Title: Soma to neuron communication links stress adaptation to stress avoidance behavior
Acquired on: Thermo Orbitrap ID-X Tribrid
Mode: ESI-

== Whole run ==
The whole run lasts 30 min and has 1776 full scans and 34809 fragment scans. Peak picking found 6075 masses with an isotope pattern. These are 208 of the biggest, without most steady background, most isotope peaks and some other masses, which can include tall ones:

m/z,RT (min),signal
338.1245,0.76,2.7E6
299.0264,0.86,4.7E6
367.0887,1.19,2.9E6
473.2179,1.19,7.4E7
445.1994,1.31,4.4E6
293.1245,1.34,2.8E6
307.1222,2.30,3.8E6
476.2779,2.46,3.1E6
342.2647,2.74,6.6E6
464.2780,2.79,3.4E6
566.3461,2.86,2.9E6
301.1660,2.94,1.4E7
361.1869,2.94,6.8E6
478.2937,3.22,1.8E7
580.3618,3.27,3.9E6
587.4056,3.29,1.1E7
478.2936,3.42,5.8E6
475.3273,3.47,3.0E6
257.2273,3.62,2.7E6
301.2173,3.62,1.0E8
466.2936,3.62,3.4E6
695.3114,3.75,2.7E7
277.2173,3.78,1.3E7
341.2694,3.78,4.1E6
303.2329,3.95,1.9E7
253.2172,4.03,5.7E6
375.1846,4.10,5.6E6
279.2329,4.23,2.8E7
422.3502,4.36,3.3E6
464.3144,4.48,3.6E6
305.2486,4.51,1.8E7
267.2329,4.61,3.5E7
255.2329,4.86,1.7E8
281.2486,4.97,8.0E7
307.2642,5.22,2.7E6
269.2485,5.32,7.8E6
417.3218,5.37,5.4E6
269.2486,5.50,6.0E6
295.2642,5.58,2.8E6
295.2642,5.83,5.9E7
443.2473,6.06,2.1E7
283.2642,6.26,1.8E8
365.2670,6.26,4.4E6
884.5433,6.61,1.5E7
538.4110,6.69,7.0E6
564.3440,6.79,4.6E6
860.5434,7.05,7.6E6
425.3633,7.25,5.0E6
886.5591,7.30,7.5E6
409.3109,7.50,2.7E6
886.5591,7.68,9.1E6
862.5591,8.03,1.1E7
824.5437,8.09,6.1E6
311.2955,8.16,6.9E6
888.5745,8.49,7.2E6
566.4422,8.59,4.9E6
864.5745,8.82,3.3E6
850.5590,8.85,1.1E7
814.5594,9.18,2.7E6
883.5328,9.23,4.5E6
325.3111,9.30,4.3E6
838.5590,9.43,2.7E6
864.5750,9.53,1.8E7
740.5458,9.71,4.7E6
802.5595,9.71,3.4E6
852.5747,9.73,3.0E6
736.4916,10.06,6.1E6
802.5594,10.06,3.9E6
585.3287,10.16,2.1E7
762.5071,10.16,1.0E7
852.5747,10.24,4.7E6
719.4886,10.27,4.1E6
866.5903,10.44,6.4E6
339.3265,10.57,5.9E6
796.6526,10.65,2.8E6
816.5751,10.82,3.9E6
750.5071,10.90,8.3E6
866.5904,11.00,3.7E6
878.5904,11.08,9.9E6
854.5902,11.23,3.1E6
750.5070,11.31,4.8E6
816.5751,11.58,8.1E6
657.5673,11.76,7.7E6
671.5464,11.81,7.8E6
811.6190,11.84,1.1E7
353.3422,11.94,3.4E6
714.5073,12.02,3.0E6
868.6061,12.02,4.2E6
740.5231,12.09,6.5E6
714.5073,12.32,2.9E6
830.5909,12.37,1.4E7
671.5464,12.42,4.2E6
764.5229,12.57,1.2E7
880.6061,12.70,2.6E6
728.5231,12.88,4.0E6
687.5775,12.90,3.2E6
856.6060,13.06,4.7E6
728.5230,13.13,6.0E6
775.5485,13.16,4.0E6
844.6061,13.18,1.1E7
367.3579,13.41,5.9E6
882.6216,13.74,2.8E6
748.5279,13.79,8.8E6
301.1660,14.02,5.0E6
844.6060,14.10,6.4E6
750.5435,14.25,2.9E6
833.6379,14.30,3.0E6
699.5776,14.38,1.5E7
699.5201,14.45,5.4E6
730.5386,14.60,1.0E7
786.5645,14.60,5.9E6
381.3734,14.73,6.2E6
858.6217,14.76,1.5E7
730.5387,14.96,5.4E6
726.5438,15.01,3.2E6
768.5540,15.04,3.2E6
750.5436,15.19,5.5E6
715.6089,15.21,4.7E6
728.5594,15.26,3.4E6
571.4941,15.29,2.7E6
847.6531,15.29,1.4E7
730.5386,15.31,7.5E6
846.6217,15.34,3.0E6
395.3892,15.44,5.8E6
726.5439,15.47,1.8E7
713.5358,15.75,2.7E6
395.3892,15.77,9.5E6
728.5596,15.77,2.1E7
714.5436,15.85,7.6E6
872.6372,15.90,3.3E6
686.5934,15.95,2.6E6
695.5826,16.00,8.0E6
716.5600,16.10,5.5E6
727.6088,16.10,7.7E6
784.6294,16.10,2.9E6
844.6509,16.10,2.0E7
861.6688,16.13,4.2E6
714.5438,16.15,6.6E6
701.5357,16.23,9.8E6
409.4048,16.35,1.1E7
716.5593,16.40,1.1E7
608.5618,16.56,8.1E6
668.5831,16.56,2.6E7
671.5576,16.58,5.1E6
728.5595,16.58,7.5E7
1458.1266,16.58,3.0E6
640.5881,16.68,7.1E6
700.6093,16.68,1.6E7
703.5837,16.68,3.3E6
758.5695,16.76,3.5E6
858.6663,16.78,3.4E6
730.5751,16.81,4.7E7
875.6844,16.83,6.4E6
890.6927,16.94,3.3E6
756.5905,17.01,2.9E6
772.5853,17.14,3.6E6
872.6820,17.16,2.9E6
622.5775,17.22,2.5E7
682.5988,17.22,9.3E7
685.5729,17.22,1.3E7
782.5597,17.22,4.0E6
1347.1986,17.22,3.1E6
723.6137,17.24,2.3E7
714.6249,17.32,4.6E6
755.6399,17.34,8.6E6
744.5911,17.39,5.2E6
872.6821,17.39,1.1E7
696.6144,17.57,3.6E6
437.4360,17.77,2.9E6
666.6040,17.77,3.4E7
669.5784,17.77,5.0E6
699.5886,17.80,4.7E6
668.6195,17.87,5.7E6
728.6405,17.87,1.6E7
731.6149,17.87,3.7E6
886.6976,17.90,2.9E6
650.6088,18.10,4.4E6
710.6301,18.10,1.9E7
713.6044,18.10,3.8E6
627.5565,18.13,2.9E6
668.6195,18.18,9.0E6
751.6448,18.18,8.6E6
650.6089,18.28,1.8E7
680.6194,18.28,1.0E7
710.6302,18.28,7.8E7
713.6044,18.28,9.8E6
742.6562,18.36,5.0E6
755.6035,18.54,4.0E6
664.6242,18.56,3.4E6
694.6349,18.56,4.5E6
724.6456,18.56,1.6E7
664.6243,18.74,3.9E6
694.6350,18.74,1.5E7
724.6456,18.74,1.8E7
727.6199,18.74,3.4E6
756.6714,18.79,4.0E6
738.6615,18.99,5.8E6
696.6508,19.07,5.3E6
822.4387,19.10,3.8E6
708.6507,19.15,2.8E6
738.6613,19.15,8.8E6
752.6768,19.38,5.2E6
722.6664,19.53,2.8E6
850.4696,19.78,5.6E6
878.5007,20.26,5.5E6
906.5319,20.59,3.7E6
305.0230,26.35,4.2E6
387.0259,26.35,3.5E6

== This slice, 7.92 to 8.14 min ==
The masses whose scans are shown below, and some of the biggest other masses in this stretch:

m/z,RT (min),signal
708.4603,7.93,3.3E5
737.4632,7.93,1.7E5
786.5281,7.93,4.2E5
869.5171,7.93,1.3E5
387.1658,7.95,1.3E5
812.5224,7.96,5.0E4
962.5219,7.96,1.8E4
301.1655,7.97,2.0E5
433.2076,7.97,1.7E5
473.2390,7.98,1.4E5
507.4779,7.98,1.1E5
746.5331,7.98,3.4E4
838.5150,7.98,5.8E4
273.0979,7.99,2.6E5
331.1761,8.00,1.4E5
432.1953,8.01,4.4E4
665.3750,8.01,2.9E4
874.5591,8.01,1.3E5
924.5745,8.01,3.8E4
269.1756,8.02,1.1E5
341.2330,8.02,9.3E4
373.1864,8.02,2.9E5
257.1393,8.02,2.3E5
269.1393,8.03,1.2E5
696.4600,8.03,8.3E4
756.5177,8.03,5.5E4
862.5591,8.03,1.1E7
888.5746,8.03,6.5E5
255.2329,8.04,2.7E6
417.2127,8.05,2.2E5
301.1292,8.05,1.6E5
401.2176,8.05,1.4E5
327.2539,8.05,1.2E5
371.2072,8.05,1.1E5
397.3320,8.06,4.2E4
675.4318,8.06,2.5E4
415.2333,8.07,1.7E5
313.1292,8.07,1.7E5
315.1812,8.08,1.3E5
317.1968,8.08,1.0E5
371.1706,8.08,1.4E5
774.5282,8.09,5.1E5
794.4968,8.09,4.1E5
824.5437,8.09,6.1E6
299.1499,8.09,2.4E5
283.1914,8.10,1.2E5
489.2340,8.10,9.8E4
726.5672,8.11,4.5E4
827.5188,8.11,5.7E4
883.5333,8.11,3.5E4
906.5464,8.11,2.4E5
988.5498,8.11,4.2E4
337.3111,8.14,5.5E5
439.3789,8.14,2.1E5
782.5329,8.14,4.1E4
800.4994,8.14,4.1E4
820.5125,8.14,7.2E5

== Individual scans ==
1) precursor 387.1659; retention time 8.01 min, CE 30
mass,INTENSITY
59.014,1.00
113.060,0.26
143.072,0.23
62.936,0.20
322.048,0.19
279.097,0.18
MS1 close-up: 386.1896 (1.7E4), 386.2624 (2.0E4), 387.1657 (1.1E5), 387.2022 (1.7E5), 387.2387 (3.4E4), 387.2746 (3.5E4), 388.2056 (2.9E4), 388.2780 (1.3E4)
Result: Tentative composition C18H27O9-. This scan alone may not settle the call. Confidence 0.83. The spectrum may be mixed.
Peak formulas, by exact mass:
  59.014: C2H3O2-
  113.060: C6H9O2-
  143.072: C7H11O3-

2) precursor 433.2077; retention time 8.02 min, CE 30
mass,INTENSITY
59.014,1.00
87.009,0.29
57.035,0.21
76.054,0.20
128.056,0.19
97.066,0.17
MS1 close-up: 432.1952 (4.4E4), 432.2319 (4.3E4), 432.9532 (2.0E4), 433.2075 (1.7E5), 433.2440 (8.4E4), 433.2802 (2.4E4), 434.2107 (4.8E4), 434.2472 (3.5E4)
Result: Tentative composition C20H33O10-. Confidence 0.68.
Peak formulas, by exact mass:
  57.035: C3H5O-
  59.014: C2H3O2-
  87.009: C3H3O3-
  97.066: C6H9O-

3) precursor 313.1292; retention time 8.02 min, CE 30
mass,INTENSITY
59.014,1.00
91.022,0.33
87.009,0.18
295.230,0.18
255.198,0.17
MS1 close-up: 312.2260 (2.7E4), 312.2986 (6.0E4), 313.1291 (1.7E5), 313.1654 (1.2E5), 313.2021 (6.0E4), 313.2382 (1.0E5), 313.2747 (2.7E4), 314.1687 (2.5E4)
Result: Tentative composition C15H21O7-. This scan alone may not settle the call. Confidence 0.83. The spectrum may be mixed.
Peak formulas, by exact mass:
  59.014: C2H3O2-
  87.009: C3H3O3-

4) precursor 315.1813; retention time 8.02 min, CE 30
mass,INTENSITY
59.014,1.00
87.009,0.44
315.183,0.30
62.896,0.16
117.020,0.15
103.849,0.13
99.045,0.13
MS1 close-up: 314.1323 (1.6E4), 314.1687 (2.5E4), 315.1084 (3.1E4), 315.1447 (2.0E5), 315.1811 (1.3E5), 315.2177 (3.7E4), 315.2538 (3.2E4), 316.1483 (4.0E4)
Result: Composition C16H27O6-; not identified further. This scan alone may not settle the call. Confidence 0.97. The spectrum may be mixed.
Peak formulas, by exact mass:
  59.014: C2H3O2-
  87.009: C3H3O3-
  99.045: C5H7O2-
  117.020: C4H5O4-
  315.183: C16H27O6- (precursor)

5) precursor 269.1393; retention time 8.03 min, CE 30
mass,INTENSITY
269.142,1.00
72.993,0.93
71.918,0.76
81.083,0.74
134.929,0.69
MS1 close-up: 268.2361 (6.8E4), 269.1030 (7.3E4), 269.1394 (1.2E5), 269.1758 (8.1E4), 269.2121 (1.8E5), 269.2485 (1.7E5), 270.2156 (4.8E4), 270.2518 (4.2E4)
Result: Tentative composition C14H21O5-. This scan alone may not settle the call. The spectrum may be mixed.

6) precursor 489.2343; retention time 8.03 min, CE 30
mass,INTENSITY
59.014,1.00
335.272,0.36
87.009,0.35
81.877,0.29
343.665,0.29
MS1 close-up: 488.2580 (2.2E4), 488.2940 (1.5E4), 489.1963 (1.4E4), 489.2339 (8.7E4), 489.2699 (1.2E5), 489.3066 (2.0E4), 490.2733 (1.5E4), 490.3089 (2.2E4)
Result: Composition C23H37O11-; not identified further. This scan alone may not settle the call. Confidence 0.95. The spectrum may be mixed.
Peak formulas, by exact mass:
  59.014: C2H3O2-
  87.009: C3H3O3-

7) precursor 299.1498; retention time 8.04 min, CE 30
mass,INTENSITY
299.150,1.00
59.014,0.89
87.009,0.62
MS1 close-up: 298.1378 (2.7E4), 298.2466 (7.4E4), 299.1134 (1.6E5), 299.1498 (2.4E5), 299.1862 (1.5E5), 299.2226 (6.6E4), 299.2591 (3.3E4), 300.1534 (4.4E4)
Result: Tentative composition C15H23O6-. Confidence 0.81. The spectrum may be mixed.
Peak formulas, by exact mass:
  59.014: C2H3O2-
  87.009: C3H3O3-
  299.150: C15H23O6- (precursor)

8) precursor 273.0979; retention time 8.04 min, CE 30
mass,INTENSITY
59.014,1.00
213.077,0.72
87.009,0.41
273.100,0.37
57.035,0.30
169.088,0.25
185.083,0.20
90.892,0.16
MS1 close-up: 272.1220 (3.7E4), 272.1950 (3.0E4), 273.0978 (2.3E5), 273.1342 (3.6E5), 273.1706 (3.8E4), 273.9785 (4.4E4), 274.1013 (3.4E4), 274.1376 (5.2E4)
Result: Composition C12H17O7-; not identified further. Confidence 0.99.
Peak formulas, by exact mass:
  57.035: C3H5O-
  59.014: C2H3O2-
  87.009: C3H3O3-
  185.083: C9H13O4- loss of C3H4O3
  213.077: C10H13O5- loss of C2H4O2
  273.100: C12H17O7- (precursor)

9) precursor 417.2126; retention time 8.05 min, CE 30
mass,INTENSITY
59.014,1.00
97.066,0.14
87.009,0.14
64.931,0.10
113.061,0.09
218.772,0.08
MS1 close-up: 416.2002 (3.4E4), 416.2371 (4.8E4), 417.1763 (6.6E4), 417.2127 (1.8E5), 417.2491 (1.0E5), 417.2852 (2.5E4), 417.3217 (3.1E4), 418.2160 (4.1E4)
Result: Composition C20H33O9-; not identified further. Confidence 0.97.
Peak formulas, by exact mass:
  59.014: C2H3O2-
  87.009: C3H3O3-
  97.066: C6H9O-
  113.061: C6H9O2-

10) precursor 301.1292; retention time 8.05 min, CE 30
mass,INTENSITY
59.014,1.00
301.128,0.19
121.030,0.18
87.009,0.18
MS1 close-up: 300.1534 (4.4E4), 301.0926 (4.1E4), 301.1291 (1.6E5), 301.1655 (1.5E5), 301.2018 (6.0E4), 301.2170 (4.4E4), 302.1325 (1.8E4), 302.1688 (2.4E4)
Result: Tentative composition C14H21O7-. Confidence 0.68. The spectrum may be mixed.
Peak formulas, by exact mass:
  59.014: C2H3O2-
  87.009: C3H3O3-
  121.030: C7H5O2-
  301.128: C14H21O7- (precursor)

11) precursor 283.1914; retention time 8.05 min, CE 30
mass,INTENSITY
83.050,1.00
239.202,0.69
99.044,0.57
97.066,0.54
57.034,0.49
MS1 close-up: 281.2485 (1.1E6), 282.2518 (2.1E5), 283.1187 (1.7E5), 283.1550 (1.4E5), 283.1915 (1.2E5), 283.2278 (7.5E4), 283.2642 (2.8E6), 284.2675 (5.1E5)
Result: Composition C16H27O4-; not identified further. Confidence 0.99.
Peak formulas, by exact mass:
  57.034: C3H5O-
  83.050: C5H7O-
  97.066: C6H9O-
  99.044: C5H7O2-
  239.202: C15H27O2- loss of CO2

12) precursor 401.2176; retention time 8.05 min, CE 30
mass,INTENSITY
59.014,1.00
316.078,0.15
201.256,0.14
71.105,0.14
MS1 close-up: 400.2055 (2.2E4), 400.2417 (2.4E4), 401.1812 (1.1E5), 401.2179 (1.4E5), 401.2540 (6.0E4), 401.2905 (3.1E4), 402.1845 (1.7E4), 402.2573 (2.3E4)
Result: Tentative composition C20H33O8-. Confidence 0.89. The spectrum may be mixed.
Peak formulas, by exact mass:
  59.014: C2H3O2-

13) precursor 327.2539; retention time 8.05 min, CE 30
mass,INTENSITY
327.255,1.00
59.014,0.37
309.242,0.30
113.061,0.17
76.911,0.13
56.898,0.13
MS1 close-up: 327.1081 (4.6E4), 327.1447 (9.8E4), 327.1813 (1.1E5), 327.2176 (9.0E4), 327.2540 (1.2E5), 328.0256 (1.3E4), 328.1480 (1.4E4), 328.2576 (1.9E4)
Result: Composition C19H35O4-; not identified further. The spectrum may be mixed.

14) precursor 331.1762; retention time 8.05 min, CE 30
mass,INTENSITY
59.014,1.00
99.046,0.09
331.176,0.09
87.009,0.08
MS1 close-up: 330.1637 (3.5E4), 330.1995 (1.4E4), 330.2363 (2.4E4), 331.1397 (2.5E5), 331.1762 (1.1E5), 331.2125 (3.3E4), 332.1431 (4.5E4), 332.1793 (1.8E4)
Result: Composition C16H27O7-; not identified further. Confidence 0.96.
Peak formulas, by exact mass:
  59.014: C2H3O2-
  87.009: C3H3O3-
  99.046: C5H7O2-
  331.176: C16H27O7- (precursor)

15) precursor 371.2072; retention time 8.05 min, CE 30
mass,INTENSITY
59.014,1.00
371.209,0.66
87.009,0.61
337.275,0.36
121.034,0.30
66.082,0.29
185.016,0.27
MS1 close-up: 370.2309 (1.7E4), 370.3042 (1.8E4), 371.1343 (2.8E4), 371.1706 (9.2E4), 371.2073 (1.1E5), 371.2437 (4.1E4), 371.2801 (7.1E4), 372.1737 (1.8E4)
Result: Composition C19H31O7-; not identified further. This scan alone may not settle the call. Confidence 0.95. The spectrum may be mixed.
Peak formulas, by exact mass:
  59.014: C2H3O2-
  87.009: C3H3O3-
  371.209: C19H31O7- (precursor)

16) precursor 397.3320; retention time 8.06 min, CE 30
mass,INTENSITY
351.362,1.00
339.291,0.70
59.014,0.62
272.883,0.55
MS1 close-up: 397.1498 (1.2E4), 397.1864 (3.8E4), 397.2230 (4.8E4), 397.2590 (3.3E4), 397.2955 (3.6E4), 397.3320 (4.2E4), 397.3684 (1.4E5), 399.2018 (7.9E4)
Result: Composition C24H45O4-; not identified further. The spectrum may be mixed.

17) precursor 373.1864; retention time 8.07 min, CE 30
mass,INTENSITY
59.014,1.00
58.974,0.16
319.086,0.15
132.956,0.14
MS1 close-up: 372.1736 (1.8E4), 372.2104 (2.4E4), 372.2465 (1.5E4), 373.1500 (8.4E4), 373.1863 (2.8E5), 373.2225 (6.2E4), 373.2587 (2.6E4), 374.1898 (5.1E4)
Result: Composition C18H29O8-; not identified further. Confidence 0.91.
Peak formulas, by exact mass:
  59.014: C2H3O2-

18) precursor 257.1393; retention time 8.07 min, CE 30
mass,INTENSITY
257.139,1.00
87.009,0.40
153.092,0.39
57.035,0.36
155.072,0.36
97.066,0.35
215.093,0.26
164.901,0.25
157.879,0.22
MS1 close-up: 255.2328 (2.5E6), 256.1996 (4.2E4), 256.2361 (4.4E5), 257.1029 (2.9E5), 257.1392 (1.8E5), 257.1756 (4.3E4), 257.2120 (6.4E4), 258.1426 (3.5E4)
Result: Composition C13H21O5-; not identified further. Confidence 0.97.
Peak formulas, by exact mass:
  57.035: C3H5O-
  87.009: C3H3O3-
  97.066: C6H9O-
  153.092: C9H13O2-
  155.072: C8H11O3-
  215.093: C10H15O5- loss of C3H6
  257.139: C13H21O5- (precursor)

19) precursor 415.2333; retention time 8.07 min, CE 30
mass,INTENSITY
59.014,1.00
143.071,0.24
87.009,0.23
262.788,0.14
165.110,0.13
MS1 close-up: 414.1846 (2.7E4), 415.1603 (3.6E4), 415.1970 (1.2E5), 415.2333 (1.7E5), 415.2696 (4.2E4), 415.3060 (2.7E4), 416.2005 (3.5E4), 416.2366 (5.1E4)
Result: Tentative composition C21H35O8-. Confidence 0.90. The spectrum may be mixed.
Peak formulas, by exact mass:
  59.014: C2H3O2-
  87.009: C3H3O3-
  143.071: C7H11O3-

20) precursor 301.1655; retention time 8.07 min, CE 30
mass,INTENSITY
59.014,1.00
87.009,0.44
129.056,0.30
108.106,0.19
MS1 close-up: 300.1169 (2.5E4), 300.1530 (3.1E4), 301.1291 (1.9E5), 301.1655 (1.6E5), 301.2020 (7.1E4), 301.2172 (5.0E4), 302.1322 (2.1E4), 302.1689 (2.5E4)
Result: Composition C15H25O6-; not identified further. Confidence 0.99.
Peak formulas, by exact mass:
  59.014: C2H3O2-
  87.009: C3H3O3-
  129.056: C6H9O3-

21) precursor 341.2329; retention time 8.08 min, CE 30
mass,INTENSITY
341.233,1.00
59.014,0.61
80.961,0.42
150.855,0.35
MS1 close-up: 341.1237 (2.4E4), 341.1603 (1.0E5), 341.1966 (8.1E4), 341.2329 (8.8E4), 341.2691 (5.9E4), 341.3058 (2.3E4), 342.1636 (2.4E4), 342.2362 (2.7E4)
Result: Tentative composition C19H33O5-. The spectrum may be mixed.

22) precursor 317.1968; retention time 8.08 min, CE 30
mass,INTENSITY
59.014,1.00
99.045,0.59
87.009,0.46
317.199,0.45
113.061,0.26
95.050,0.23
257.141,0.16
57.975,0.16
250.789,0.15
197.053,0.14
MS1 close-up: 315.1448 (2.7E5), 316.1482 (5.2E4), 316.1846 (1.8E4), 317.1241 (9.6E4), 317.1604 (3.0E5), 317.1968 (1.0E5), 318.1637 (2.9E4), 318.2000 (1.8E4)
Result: Tentative composition C16H29O6-. Confidence 0.87. The spectrum may be mixed.
Peak formulas, by exact mass:
  59.014: C2H3O2-
  87.009: C3H3O3-
  95.050: C6H7O-
  99.045: C5H7O2-
  113.061: C6H9O2-
  317.199: C16H29O6- (precursor)

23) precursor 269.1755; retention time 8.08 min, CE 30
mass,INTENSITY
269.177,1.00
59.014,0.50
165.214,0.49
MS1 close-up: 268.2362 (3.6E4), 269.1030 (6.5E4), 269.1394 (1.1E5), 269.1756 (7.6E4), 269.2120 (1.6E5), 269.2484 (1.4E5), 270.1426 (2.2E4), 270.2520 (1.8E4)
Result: Composition C15H25O4-; not identified further. This scan alone may not settle the call. Confidence 0.94. The spectrum may be mixed.
Peak formulas, by exact mass:
  59.014: C2H3O2-
  269.177: C15H25O4- (precursor)

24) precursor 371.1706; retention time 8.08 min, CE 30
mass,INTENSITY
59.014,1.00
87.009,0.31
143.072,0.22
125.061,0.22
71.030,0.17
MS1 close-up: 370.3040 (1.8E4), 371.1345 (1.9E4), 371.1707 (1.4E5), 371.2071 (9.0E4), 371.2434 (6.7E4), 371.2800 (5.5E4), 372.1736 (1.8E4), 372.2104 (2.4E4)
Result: Tentative composition C18H27O8-. Confidence 0.74. The spectrum may be mixed.
Peak formulas, by exact mass:
  59.014: C2H3O2-
  87.009: C3H3O3-
  125.061: C7H9O2-
  143.072: C7H11O3-

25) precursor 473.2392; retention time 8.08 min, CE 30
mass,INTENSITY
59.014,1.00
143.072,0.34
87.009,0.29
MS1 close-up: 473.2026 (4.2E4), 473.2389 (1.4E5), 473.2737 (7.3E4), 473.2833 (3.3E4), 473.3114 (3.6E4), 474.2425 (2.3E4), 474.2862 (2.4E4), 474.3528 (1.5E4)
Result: Tentative composition C23H37O10-. This ion alone may not settle the call. Confidence 0.78. The spectrum may be mixed.
Peak formulas, by exact mass:
  59.014: C2H3O2-
  87.009: C3H3O3-
  143.072: C7H11O3-

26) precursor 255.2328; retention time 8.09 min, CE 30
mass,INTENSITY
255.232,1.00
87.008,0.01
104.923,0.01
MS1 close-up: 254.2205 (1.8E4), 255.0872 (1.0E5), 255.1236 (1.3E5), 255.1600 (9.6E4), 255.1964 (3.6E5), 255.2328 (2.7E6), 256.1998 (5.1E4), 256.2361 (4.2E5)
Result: Tentative composition C16H31O2-. This scan alone may not settle the call.

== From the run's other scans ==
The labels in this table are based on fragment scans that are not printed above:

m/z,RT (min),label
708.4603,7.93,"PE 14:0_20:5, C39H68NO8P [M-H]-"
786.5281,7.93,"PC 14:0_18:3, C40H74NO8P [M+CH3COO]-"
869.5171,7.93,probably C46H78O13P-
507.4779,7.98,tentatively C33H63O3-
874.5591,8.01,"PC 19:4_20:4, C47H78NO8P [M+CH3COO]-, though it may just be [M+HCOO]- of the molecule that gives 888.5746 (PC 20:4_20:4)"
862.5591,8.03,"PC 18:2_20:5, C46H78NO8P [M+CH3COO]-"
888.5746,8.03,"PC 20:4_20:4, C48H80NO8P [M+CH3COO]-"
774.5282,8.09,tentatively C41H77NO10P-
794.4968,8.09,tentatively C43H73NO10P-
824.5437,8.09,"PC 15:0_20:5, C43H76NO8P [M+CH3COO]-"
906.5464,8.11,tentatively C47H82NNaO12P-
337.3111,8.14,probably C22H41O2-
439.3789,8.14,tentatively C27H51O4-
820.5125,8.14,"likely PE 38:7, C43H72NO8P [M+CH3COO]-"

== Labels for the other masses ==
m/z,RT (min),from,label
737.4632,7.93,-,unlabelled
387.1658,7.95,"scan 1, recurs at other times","tentatively C18H27O9- (the spectrum may be mixed) (perhaps background, or a peak's tail)"
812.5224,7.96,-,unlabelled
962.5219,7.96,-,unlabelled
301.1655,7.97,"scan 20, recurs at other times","C15H25O6- (perhaps background, or a peak's tail)"
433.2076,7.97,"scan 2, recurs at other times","tentatively C20H33O10- (perhaps background, or a peak's tail)"
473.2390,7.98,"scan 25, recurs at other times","tentatively C23H37O10- (the spectrum may be mixed) (perhaps background, or a peak's tail)"
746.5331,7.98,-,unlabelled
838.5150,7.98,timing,probably [M+Cl]- of the molecule that gives 862.5591 (PC 18:2_20:5)
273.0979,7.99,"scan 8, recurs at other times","C12H17O7- (perhaps background, or a peak's tail)"
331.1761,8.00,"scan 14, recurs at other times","C16H27O7- (perhaps background, or a peak's tail)"
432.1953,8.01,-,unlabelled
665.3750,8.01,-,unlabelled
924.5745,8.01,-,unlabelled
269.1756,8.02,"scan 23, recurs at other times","probably C15H25O4- (the spectrum may be mixed) (perhaps background, or a peak's tail)"
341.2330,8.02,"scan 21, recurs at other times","tentatively C19H33O5- (the spectrum may be mixed) (perhaps background, or a peak's tail)"
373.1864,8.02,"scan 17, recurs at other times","C18H29O8- (perhaps background, or a peak's tail)"
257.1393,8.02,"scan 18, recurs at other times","C13H21O5- (perhaps background, or a peak's tail)"
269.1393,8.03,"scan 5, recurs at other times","tentatively C14H21O5- (the spectrum may be mixed) (perhaps background, or a peak's tail)"
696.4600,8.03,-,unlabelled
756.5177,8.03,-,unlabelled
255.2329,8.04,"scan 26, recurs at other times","tentatively C16H31O2- (perhaps background, or a peak's tail)"
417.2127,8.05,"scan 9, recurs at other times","C20H33O9- (perhaps background, or a peak's tail)"
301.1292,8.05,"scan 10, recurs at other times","tentatively C14H21O7- (the spectrum may be mixed) (perhaps background, or a peak's tail)"
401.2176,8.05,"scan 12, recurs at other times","tentatively C20H33O8- (the spectrum may be mixed) (perhaps background, or a peak's tail)"
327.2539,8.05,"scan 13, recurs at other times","probably C19H35O4- (the spectrum may be mixed) (perhaps background, or a peak's tail)"
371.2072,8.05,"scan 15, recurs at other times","probably C19H31O7- (the spectrum may be mixed) (perhaps background, or a peak's tail)"
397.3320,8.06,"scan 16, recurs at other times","probably C24H45O4- (the spectrum may be mixed) (perhaps background, or a peak's tail)"
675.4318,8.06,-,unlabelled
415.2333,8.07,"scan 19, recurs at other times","tentatively C21H35O8- (the spectrum may be mixed) (perhaps background, or a peak's tail)"
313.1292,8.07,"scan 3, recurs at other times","tentatively C15H21O7- (the spectrum may be mixed) (perhaps background, or a peak's tail)"
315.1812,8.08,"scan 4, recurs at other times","probably C16H27O6- (the spectrum may be mixed) (perhaps background, or a peak's tail)"
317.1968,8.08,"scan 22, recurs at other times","tentatively C16H29O6- (the spectrum may be mixed) (perhaps background, or a peak's tail)"
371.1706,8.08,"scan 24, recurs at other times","tentatively C18H27O8- (the spectrum may be mixed) (perhaps background, or a peak's tail)"
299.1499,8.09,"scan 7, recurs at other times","tentatively C15H23O6- (the spectrum may be mixed) (perhaps background, or a peak's tail)"
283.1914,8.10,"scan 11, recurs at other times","C16H27O4- (perhaps background, or a peak's tail)"
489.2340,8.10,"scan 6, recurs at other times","probably C23H37O11- (the spectrum may be mixed) (perhaps background, or a peak's tail)"
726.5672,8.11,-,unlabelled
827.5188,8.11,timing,probably [M+NO3]- of the molecule that gives 824.5437 (PC 15:0_20:5)
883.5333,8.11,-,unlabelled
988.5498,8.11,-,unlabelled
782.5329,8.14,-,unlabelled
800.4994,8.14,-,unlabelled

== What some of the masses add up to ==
- At 8.03 min, 2 masses probably come from one molecule, PC 18:2_20:5 (C46H78NO8P): 862.5591 [M+CH3COO]- and 838.5150 [M+Cl]-.
- At 8.09 min, 2 masses probably come from one molecule, PC 15:0_20:5 (C43H76NO8P): 824.5437 [M+CH3COO]- and 827.5188 [M+NO3]-.